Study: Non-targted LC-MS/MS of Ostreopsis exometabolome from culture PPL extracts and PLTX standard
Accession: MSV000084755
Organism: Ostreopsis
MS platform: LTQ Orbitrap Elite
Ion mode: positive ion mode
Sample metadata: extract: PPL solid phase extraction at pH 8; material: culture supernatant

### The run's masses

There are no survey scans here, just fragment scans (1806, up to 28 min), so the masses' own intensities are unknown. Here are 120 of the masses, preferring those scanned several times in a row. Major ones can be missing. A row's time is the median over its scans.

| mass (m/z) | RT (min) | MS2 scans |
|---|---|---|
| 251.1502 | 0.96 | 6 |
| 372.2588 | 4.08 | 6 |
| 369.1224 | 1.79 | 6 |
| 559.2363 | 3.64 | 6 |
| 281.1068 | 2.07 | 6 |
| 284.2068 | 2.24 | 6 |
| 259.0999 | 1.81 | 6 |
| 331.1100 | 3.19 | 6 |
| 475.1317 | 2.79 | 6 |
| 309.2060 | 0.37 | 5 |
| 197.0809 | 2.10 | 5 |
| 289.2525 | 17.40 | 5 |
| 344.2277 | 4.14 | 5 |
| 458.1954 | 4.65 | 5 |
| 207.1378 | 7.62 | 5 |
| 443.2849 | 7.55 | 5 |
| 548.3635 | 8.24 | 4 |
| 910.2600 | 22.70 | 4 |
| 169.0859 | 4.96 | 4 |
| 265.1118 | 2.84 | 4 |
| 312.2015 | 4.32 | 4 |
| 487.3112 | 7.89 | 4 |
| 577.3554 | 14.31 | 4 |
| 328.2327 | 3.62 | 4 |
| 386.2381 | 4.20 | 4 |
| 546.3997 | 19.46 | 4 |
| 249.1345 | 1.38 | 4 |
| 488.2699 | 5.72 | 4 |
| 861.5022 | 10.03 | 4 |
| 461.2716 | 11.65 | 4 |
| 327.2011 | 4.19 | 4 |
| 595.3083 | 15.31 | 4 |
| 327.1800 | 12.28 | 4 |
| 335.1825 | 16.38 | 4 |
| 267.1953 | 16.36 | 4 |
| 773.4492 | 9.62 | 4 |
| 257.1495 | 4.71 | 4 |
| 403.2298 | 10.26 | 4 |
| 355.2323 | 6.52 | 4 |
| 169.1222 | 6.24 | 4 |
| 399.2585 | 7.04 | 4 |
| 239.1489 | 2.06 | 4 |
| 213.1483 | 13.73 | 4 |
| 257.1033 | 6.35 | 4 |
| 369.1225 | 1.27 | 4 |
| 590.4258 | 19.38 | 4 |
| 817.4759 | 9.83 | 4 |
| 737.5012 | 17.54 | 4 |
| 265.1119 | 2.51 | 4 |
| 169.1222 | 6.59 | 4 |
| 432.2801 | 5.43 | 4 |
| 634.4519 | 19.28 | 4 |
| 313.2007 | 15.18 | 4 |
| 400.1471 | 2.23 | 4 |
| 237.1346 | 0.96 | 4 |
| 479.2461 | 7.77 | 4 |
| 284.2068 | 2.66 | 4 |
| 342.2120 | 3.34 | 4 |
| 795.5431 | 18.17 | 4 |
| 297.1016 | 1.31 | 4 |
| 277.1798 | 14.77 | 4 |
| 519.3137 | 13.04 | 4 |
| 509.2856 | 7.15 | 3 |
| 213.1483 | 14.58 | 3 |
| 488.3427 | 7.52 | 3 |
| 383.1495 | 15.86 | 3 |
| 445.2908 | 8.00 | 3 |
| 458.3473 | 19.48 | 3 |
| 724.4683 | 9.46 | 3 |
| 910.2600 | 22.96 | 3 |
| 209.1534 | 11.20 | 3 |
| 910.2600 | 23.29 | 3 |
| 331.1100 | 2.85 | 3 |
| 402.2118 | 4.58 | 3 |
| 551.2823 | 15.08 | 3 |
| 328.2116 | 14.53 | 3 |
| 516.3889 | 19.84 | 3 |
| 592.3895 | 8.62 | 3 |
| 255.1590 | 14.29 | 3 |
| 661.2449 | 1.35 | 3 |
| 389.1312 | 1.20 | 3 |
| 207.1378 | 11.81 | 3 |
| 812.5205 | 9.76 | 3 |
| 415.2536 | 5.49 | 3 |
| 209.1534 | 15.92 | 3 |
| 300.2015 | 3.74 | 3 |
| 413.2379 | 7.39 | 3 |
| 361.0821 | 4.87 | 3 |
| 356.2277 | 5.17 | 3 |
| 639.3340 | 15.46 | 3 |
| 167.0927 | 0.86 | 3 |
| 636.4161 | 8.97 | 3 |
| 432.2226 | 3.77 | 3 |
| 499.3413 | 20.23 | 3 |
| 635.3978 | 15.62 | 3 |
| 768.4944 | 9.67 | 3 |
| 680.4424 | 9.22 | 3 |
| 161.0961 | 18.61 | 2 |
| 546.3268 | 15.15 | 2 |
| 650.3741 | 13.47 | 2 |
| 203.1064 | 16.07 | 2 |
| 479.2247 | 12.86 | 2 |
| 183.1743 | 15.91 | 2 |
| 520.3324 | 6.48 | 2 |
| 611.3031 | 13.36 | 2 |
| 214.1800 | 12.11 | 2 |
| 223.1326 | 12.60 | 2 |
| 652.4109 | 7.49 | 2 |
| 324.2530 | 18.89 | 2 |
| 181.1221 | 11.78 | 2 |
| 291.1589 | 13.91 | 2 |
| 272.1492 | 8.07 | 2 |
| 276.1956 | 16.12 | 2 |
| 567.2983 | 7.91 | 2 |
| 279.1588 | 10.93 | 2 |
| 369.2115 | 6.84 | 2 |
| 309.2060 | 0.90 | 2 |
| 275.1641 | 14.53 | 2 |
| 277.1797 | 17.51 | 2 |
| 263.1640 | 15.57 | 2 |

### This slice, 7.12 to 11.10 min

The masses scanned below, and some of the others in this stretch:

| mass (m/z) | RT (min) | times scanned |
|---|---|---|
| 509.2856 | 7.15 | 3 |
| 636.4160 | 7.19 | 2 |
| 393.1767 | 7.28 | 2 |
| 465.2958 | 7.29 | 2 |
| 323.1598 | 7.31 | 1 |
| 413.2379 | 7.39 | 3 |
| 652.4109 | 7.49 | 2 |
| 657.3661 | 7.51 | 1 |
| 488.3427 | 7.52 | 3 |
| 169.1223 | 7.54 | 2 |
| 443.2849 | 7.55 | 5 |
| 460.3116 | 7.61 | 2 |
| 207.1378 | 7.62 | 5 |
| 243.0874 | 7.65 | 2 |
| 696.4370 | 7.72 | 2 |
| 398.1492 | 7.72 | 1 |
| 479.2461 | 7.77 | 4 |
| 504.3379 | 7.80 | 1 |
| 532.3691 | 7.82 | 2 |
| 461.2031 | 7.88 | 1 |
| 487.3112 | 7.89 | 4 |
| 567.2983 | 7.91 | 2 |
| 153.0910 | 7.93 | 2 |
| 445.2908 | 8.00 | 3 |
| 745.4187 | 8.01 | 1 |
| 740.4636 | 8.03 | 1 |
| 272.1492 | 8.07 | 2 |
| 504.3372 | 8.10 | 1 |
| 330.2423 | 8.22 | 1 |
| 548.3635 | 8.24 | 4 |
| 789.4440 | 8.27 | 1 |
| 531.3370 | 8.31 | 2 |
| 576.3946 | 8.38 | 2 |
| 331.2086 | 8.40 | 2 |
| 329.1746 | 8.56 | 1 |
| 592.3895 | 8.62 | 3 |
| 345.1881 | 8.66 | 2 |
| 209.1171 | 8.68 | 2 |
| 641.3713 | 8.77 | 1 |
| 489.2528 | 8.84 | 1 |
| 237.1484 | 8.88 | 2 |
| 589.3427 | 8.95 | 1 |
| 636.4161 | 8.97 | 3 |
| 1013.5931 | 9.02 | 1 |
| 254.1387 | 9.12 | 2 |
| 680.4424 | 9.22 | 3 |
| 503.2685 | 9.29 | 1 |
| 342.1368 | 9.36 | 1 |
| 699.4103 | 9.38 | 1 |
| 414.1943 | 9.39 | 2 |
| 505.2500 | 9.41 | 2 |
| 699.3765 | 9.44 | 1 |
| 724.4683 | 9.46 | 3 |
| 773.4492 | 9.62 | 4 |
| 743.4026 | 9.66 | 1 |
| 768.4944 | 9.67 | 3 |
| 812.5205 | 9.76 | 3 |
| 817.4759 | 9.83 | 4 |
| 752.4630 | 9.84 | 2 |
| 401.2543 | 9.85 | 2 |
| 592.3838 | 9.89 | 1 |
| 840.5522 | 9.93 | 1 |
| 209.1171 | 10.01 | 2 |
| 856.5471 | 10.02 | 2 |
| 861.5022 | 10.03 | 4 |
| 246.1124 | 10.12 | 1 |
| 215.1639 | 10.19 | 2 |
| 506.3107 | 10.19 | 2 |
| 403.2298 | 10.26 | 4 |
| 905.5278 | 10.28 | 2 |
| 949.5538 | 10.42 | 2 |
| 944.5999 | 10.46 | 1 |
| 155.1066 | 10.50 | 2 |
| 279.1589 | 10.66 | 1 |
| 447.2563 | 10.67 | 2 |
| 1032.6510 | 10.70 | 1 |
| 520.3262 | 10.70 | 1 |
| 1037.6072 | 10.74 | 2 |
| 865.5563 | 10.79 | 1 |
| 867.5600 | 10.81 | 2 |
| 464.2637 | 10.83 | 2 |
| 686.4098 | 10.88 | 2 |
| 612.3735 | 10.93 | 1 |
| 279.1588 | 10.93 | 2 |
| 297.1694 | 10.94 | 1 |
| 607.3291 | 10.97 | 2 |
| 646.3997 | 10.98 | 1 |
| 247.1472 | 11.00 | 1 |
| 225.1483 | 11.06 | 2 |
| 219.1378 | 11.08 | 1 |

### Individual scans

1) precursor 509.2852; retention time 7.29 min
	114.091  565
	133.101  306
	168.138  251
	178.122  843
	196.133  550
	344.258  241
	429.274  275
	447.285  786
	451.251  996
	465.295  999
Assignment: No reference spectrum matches. No confident formula. Losses from the precursor: CO2 to 465.295. Fragments with one fitting formula: 168.138 C10H18NO+, 133.101 C10H13+, 114.091 C6H12NO+.

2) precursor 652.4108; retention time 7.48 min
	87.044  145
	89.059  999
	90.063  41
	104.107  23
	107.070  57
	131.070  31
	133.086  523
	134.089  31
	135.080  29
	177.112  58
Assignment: Formula C28H58O15, ion [M+NH4]+. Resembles HO-PEG14-OH (OCCOCCOCCOCCOCCOCCOCCOCCOCCOCCOCCOCCOCCOCCO) but not peak for peak; possibly an isomer.

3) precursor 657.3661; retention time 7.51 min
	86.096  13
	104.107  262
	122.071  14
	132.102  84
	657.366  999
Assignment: Appears at about the same time as scan 2, and together they fit one molecule, C28H58O15, as [M+NH4]+ there and [M+Na]+ here. That would make the ion C28H58NaO15+.

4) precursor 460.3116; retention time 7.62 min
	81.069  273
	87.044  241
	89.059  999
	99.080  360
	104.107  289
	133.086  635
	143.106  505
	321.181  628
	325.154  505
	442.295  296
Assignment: Ion formula C20H46NO10+; adduct and structure open. (p = 0.94) Likely class: Organooxygen compounds. A better scan would help confirm this.

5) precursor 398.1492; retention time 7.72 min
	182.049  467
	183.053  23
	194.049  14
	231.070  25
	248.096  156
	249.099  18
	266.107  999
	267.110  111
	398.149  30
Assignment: [M+H]+ of C16H23N5O5S, probably 2-Methylthioribosyl-trans-zeatin, CSc1nc(NCC=C(C)CO)c2ncn(C3OC(CO)C(O)C3O)c2n1. (p = 0.71).
Ranked candidates for C16H23N5O5S [M+H]+: 2-Methylthioribosyl-trans-zeatin, CSc1nc(NCC=C(C)CO)c2ncn(C3OC(CO)C(O)C3O)c2n1, p=71%; none of these, p=29%

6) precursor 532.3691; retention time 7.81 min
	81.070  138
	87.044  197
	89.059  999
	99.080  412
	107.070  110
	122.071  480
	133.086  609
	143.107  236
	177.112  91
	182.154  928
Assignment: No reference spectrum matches. No confident formula. Fragments with one fitting formula: 143.107 C8H15O2+, 133.086 C6H13O3+, 122.071 C6H8N3+, 99.080 C6H11O+, 89.059 C4H9O2+. Commonly read as 133.086 (polyethylene glycol unit), 89.059 (polyethylene glycol unit), though other structures fit.

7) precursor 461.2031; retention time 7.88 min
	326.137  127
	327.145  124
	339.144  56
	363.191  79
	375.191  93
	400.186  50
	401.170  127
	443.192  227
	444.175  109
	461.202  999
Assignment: Likely formula C22H28N4O7 ([M+H]+, ion C22H29N4O7+). (p = 0.86)

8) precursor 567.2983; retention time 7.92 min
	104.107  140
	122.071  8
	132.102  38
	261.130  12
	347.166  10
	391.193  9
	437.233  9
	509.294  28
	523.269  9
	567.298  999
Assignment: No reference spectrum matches. No confident formula. Fragments with one fitting formula: 132.102 C6H14NO2+, 122.071 C6H8N3+, 104.107 C5H14NO+. Commonly read as 104.107 (choline), though other structures fit.

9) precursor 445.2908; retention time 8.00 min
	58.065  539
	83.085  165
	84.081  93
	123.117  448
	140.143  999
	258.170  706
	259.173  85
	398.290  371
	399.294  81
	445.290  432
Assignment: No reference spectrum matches. Candidate ion formulas, none certain: C22H41N2O7+ 0.44. Fragments with one fitting formula: 140.143 C9H18N+, 123.117 C9H15+, 84.081 C5H10N+, 83.085 C6H11+, 58.065 C3H8N+.

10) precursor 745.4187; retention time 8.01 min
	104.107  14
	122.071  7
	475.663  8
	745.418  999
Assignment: Best ion formula, uncertain: C32H66NaO17+. This ion alone may not settle the call.

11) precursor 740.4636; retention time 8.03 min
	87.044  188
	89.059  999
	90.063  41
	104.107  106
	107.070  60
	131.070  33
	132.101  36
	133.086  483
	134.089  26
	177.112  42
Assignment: [M+NH4]+ of C32H66O17, probably HO-PEG16-OH, OCCOCCOCCOCCOCCOCCOCCOCCOCCOCCOCCOCCOCCOCCOCCOCCO. (p = 0.84). Likely class: Organooxygen compounds.
Ranked candidates for C32H66O17 [M+NH4]+: HO-PEG16-OH, OCCOCCOCCOCCOCCOCCOCCOCCOCCOCCOCCOCCOCCOCCOCCOCCO, p=84%; none of these, p=16%

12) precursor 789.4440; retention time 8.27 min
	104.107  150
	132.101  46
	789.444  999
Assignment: Ion formula C34H70NaO18+; adduct and structure open. This ion alone may not settle the call.

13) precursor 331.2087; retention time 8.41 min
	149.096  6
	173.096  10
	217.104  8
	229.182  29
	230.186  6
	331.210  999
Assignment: Ion formula C15H32NaO6+; adduct and structure open. This ion alone may not settle the call.

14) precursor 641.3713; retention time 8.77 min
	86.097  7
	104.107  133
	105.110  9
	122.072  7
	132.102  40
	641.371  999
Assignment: Ion formula C28H58NaO14+; adduct and structure open. This ion alone may not settle the call.

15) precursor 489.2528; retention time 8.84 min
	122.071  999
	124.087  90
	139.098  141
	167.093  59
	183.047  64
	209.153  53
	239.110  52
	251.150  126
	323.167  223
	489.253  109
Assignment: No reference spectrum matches. Candidate ion formulas, none certain: C25H37N4O4S+ 0.28. Fragments with one fitting formula: 167.093 C7H11N4O+, 139.098 C6H11N4+, 124.087 C6H10N3+, 122.071 C6H8N3+.

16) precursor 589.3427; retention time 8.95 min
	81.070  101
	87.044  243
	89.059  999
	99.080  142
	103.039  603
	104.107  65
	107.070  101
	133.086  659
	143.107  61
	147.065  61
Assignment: Best ion formula, uncertain: C26H53O14+. (p = 0.86)

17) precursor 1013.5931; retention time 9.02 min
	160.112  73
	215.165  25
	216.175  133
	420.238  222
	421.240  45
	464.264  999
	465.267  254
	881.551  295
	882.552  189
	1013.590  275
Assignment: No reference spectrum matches. No confident formula. Losses from the precursor: C5H8O4 to 881.551. Fragments with one fitting formula: 160.112 C11H14N+.

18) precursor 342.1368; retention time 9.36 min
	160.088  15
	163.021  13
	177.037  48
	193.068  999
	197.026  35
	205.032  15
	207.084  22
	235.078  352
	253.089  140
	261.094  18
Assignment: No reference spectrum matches. Candidate ion formulas, none certain: C16H24NO5S+ 0.88. If C16H24NO5S+: fragment formulas: 235.078 C13H15O2S+, 193.068 C11H13OS+.

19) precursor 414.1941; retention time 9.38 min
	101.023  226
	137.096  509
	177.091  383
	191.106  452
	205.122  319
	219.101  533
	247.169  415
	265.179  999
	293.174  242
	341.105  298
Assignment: Assigned product ions: 265.179 C16H25O3+, 247.169 C16H23O2+, 219.101 C13H15O3+, 191.106 C12H15O2+, 177.091 C11H13O2+, 137.096 C9H13O+. Likely formula C20H31NO6S ([M+H]+, ion C20H32NO6S+). (p = 0.84)

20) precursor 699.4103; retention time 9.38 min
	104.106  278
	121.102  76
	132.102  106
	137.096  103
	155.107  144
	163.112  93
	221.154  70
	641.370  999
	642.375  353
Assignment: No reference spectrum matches. No confident formula. Fragments with one fitting formula: 163.112 C11H15O+, 155.107 C9H15O2+, 137.096 C9H13O+, 132.102 C6H14NO2+, 104.106 C5H14NO+. Commonly read as 104.106 (choline), though other structures fit.

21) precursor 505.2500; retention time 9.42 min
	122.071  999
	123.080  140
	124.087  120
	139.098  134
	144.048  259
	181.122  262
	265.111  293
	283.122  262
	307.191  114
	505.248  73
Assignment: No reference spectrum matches. No confident formula. Fragments with one fitting formula: 139.098 C6H11N4+, 124.087 C6H10N3+, 123.080 C8H11O+, 122.071 C6H8N3+.

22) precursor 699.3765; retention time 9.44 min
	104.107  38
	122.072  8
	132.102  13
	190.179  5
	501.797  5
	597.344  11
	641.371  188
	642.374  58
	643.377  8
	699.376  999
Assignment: Likely formula C30H60O16 ([M+Na]+, ion C30H60NaO16+). This ion alone may not settle the call. (p = 0.72)

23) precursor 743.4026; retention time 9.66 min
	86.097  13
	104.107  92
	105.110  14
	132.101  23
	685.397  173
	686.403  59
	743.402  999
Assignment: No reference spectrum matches. No confident formula. Fragments with one fitting formula: 132.101 C6H14NO2+, 104.107 C5H14NO+, 86.097 C5H12N+. Commonly read as 104.107 (choline), though other structures fit.

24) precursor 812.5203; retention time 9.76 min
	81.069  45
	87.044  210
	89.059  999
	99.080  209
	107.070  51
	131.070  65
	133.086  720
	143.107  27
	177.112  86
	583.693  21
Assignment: Assigned product ions: 177.112 C8H17O4+, 133.086 C6H13O3+, 131.070 C6H11O3+, 99.080 C6H11O+, 89.059 C4H9O2+, 87.044 C4H7O2+. Likely formula C36H74O18 ([M+NH4]+, ion C36H78NO18+). (p = 0.90) Likely class: Organooxygen compounds.

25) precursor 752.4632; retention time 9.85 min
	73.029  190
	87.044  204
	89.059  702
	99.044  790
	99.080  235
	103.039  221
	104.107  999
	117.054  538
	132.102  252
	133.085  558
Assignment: Best ion formula, uncertain: C33H70NO17+. (p = 0.89)

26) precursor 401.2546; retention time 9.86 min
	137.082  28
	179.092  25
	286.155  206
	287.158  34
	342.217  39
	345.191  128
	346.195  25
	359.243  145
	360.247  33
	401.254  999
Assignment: Likely formula C22H32N4O3 ([M+H]+, ion C22H33N4O3+). (p = 0.81)

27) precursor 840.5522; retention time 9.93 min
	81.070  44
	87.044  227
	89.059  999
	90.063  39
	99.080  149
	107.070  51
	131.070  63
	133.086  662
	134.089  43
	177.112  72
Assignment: Assigned ions: 133.086 C6H13O3+, 99.080 C6H11O+, 89.059 C4H9O2+, 87.044 C4H7O2+. Best ion formula, uncertain: C38H82NO18+. (p = 0.57)

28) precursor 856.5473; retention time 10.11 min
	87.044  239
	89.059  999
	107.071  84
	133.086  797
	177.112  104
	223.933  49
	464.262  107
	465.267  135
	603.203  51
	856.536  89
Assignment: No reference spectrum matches. No confident formula. Fragments with one fitting formula: 133.086 C6H13O3+, 107.071 C4H11O3+, 89.059 C4H9O2+, 87.044 C4H7O2+. Commonly read as 133.086 (polyethylene glycol unit), 89.059 (polyethylene glycol unit), though other structures fit.

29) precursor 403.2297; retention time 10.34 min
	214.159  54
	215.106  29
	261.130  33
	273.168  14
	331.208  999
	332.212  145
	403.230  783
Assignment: Likely formula C18H36O8 ([M+Na]+, ion C18H36NaO8+). (p = 0.85)

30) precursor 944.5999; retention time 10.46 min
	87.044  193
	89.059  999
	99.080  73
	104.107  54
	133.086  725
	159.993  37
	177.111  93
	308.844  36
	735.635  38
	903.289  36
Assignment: Best ion formula, uncertain: C42H90NO21+. (p = 0.61)

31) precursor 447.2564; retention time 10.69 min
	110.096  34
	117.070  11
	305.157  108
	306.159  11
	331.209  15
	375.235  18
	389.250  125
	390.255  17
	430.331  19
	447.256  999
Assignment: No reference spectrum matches. No confident formula. Fragments with one fitting formula: 117.070 C9H9+, 110.096 C7H12N+.

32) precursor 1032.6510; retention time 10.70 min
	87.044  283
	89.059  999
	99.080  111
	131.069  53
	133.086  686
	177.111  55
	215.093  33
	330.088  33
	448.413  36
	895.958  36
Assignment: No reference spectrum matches. No confident formula. Fragments with one fitting formula: 133.086 C6H13O3+, 89.059 C4H9O2+, 87.044 C4H7O2+. Commonly read as 133.086 (polyethylene glycol unit), 89.059 (polyethylene glycol unit), though other structures fit.

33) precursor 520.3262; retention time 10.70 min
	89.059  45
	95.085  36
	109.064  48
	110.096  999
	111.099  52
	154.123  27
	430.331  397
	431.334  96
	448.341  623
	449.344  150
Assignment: Assigned ions: 448.341 C27H46NO4+, 430.331 C27H44NO3+, 110.096 C7H12N+, 109.064 C7H9O+. Best ion formula, uncertain: C29H46NO7+. (p = 0.64)

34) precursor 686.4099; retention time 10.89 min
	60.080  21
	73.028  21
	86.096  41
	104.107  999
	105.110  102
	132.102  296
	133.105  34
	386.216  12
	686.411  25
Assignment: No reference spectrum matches. Candidate ion formulas, none certain: C35H60NO12+ 0.63. Fragments with one fitting formula: 132.102 C6H14NO2+, 104.107 C5H14NO+. Commonly read as 104.107 (choline), though other structures fit.

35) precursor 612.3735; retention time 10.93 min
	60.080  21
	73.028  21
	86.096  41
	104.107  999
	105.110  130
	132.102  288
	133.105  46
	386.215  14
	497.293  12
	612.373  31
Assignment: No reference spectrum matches. Candidate ion formulas, none certain: C32H54NO10+ 0.78. Fragments with one fitting formula: 132.102 C6H14NO2+, 104.107 C5H14NO+. Commonly read as 104.107 (choline), though other structures fit.

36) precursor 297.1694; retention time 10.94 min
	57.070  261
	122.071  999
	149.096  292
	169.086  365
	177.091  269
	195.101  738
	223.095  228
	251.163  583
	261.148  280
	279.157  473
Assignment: Likely formula C16H24O5 ([M+H]+, ion C16H25O5+). (p = 0.83)

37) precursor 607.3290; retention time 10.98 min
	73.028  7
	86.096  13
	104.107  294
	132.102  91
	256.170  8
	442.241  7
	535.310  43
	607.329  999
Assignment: Ion formula C27H52NaO13+; adduct and structure open. This ion alone may not settle the call.

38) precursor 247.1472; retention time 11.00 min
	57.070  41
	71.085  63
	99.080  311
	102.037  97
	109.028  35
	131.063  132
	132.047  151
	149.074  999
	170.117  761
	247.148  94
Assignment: Tentatively CC(C)(C)CC(=O)NCCC(=O)NCCS (C11H22N2O2S, [M+H]+). (p = 0.60). Likely class: Fatty Acyls.
Ranked candidates for C11H22N2O2S [M+H]+: CC(C)(C)CC(=O)NCCC(=O)NCCS, p=60%; none of these, p=40%

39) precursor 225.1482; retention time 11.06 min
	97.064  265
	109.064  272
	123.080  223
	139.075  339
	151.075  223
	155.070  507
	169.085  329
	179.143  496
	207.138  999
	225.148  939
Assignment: Likely formula C13H20O3 ([M+H]+, ion C13H21O3+). A better scan would help confirm this. (p = 0.78).
Ranked candidates for C13H20O3 [M+H]+: Cadopherone D, CCC(C)C1=C2C(=O)OCC2C(C)C(C)O1, p=6%; Cadopherone A, CCC(C)C1=C2C(=O)OC(C)C(C)C2CO1, p=4%; none of these, p=90%

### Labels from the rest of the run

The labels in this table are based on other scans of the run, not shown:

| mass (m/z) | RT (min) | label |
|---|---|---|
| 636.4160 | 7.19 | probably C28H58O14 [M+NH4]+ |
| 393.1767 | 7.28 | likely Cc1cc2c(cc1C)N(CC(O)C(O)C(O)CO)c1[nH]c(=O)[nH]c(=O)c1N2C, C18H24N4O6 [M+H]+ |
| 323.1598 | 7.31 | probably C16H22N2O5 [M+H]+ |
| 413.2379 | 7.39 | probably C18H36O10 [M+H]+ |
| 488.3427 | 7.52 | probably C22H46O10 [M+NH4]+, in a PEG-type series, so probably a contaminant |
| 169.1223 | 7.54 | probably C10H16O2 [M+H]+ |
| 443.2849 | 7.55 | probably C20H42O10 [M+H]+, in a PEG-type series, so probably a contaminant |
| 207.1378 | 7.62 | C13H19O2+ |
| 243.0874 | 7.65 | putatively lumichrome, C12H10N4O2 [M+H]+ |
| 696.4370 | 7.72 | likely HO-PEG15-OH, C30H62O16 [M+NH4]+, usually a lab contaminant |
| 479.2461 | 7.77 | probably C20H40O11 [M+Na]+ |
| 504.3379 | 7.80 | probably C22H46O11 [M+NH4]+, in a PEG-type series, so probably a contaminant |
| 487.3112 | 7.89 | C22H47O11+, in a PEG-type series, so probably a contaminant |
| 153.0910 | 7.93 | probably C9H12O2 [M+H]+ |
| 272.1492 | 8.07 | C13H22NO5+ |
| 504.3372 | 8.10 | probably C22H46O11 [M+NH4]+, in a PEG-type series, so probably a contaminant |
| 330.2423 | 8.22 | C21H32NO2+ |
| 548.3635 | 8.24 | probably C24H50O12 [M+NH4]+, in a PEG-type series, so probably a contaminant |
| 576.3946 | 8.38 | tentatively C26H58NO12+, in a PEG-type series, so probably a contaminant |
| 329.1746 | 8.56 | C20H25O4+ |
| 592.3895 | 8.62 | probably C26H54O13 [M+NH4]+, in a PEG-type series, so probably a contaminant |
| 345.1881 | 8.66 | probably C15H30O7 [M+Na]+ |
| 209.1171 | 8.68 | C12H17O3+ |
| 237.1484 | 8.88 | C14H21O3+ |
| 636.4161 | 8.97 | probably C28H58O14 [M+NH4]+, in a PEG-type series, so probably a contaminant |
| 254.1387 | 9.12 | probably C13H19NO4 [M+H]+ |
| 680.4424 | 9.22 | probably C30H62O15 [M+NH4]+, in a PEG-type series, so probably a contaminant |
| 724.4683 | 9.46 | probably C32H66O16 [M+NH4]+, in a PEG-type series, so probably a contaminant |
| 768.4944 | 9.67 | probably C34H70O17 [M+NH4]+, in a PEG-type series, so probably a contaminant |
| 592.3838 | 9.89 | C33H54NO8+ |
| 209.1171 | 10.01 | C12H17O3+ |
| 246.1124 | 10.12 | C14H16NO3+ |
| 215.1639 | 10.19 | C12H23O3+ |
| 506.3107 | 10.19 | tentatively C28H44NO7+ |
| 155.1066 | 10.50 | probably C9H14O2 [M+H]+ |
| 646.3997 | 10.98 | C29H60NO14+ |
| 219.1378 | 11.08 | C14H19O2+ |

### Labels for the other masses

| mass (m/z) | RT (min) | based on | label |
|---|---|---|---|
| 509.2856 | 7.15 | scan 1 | unknown |
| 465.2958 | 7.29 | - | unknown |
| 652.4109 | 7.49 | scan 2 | tentatively HO-PEG14-OH or an isomer, C28H58O15 [M+NH4]+, usually a lab contaminant |
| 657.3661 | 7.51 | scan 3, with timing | probably [M+Na]+ of the molecule that gives 652.4109 (tentatively HO-PEG14-OH or an isomer), usually a lab contaminant |
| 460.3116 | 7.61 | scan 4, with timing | probably [M+NH4]+ of the molecule that gives 443.2849 (C20H42O10), in a PEG-type series, so probably a contaminant |
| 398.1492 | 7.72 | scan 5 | likely 2-Methylthioribosyl-trans-zeatin, C16H23N5O5S [M+H]+ |
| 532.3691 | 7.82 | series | likely an ethoxylated polymer, in a series 44.026 Da apart in neutral mass |
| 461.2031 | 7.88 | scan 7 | probably C22H28N4O7 [M+H]+ |
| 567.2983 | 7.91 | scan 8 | unknown |
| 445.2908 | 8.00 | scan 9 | unknown |
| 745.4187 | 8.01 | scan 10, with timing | probably [M+Na]+ of the molecule that gives 740.4636 (likely HO-PEG16-OH), usually a lab contaminant |
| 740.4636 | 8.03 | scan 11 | likely HO-PEG16-OH, C32H66O17 [M+NH4]+, usually a lab contaminant |
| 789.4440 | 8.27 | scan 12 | probably C34H70NaO18+ |
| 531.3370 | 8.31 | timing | probably [M+H]+ of the molecule that gives 548.3635 (C24H50O12), in a PEG-type series, so probably a contaminant |
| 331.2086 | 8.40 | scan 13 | probably C15H32NaO6+ |
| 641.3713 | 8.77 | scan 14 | probably C28H58NaO14+ |
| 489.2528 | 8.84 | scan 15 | unknown |
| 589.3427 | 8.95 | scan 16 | tentatively C26H53O14+ |
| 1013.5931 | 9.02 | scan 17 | unknown |
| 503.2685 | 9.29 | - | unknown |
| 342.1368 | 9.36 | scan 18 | unknown |
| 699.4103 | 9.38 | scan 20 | unknown |
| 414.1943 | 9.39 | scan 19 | probably C20H31NO6S [M+H]+ |
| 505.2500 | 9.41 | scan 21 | unknown |
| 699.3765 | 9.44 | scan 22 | probably C30H60O16 [M+Na]+ |
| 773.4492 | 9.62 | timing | probably [M+Na]+ of the molecule that gives 768.4944 (C34H70O17), in a PEG-type series, so probably a contaminant |
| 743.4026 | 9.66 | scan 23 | unknown |
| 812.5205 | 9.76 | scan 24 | probably C36H74O18 [M+NH4]+, in a PEG-type series, so probably a contaminant |
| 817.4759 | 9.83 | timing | probably [M+Na]+ of the molecule that gives 812.5205 (C36H74O18), in a PEG-type series, so probably a contaminant |
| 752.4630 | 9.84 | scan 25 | tentatively C33H70NO17+ |
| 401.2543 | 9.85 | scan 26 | probably C22H32N4O3 [M+H]+ |
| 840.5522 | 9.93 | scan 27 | tentatively C38H82NO18+ |
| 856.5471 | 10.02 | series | likely an ethoxylated polymer, in a series 44.026 Da apart in neutral mass |
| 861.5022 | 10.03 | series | likely an ethoxylated polymer, in a series 44.026 Da apart in neutral mass |
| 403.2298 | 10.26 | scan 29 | probably C18H36O8 [M+Na]+ |
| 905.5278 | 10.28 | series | likely an ethoxylated polymer, in a series 44.026 Da apart in neutral mass |
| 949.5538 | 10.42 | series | likely an ethoxylated polymer, in a series 44.026 Da apart in neutral mass |
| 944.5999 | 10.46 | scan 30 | tentatively C42H90NO21+ |
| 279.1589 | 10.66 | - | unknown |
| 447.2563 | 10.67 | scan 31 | unknown |
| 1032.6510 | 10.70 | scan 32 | unknown |
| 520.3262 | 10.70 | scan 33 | tentatively C29H46NO7+ |
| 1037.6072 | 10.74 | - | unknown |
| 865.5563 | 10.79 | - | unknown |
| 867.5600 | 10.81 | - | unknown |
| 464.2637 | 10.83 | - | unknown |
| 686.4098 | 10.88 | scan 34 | unknown |
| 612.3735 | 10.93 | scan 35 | unknown |
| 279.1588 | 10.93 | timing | probably [M+H-H2O]+ of the molecule that gives 297.1694 (C16H24O5) |
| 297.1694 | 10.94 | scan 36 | probably C16H24O5 [M+H]+ |
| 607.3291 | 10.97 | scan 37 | probably C27H52NaO13+ |
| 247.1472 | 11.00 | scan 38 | tentatively CC(C)(C)CC(=O)NCCC(=O)NCCS, C11H22N2O2S [M+H]+ |
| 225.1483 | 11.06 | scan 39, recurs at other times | probably C13H20O3 [M+H]+ (perhaps background, or a peak's tail) |

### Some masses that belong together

- At 7.49 min, 2 masses probably come from one molecule, tentatively HO-PEG14-OH or an isomer (C28H58O15), usually a lab contaminant: 652.4109 [M+NH4]+ and 657.3661 [M+Na]+.
- At 7.55 min, 2 masses probably come from one molecule, C20H42O10, in a PEG-type series, so probably a contaminant: 443.2849 [M+H]+ and 460.3116 [M+NH4]+.
- At 8.03 min, 2 masses probably come from one molecule, likely HO-PEG16-OH (C32H66O17), usually a lab contaminant: 740.4636 [M+NH4]+ and 745.4187 [M+Na]+.
- At 8.24 min, 2 masses probably come from one molecule, C24H50O12, in a PEG-type series, so probably a contaminant: 548.3635 [M+NH4]+ and 531.3370 [M+H]+.
- At 9.67 min, 2 masses probably come from one molecule, C34H70O17, in a PEG-type series, so probably a contaminant: 768.4944 [M+NH4]+ and 773.4492 [M+Na]+.
- At 9.76 min, 2 masses probably come from one molecule, C36H74O18, in a PEG-type series, so probably a contaminant: 812.5205 [M+NH4]+ and 817.4759 [M+Na]+.
- At 10.94 min, 2 masses probably come from one molecule, C16H24O5: 297.1694 [M+H]+ and 279.1588 [M+H-H2O]+.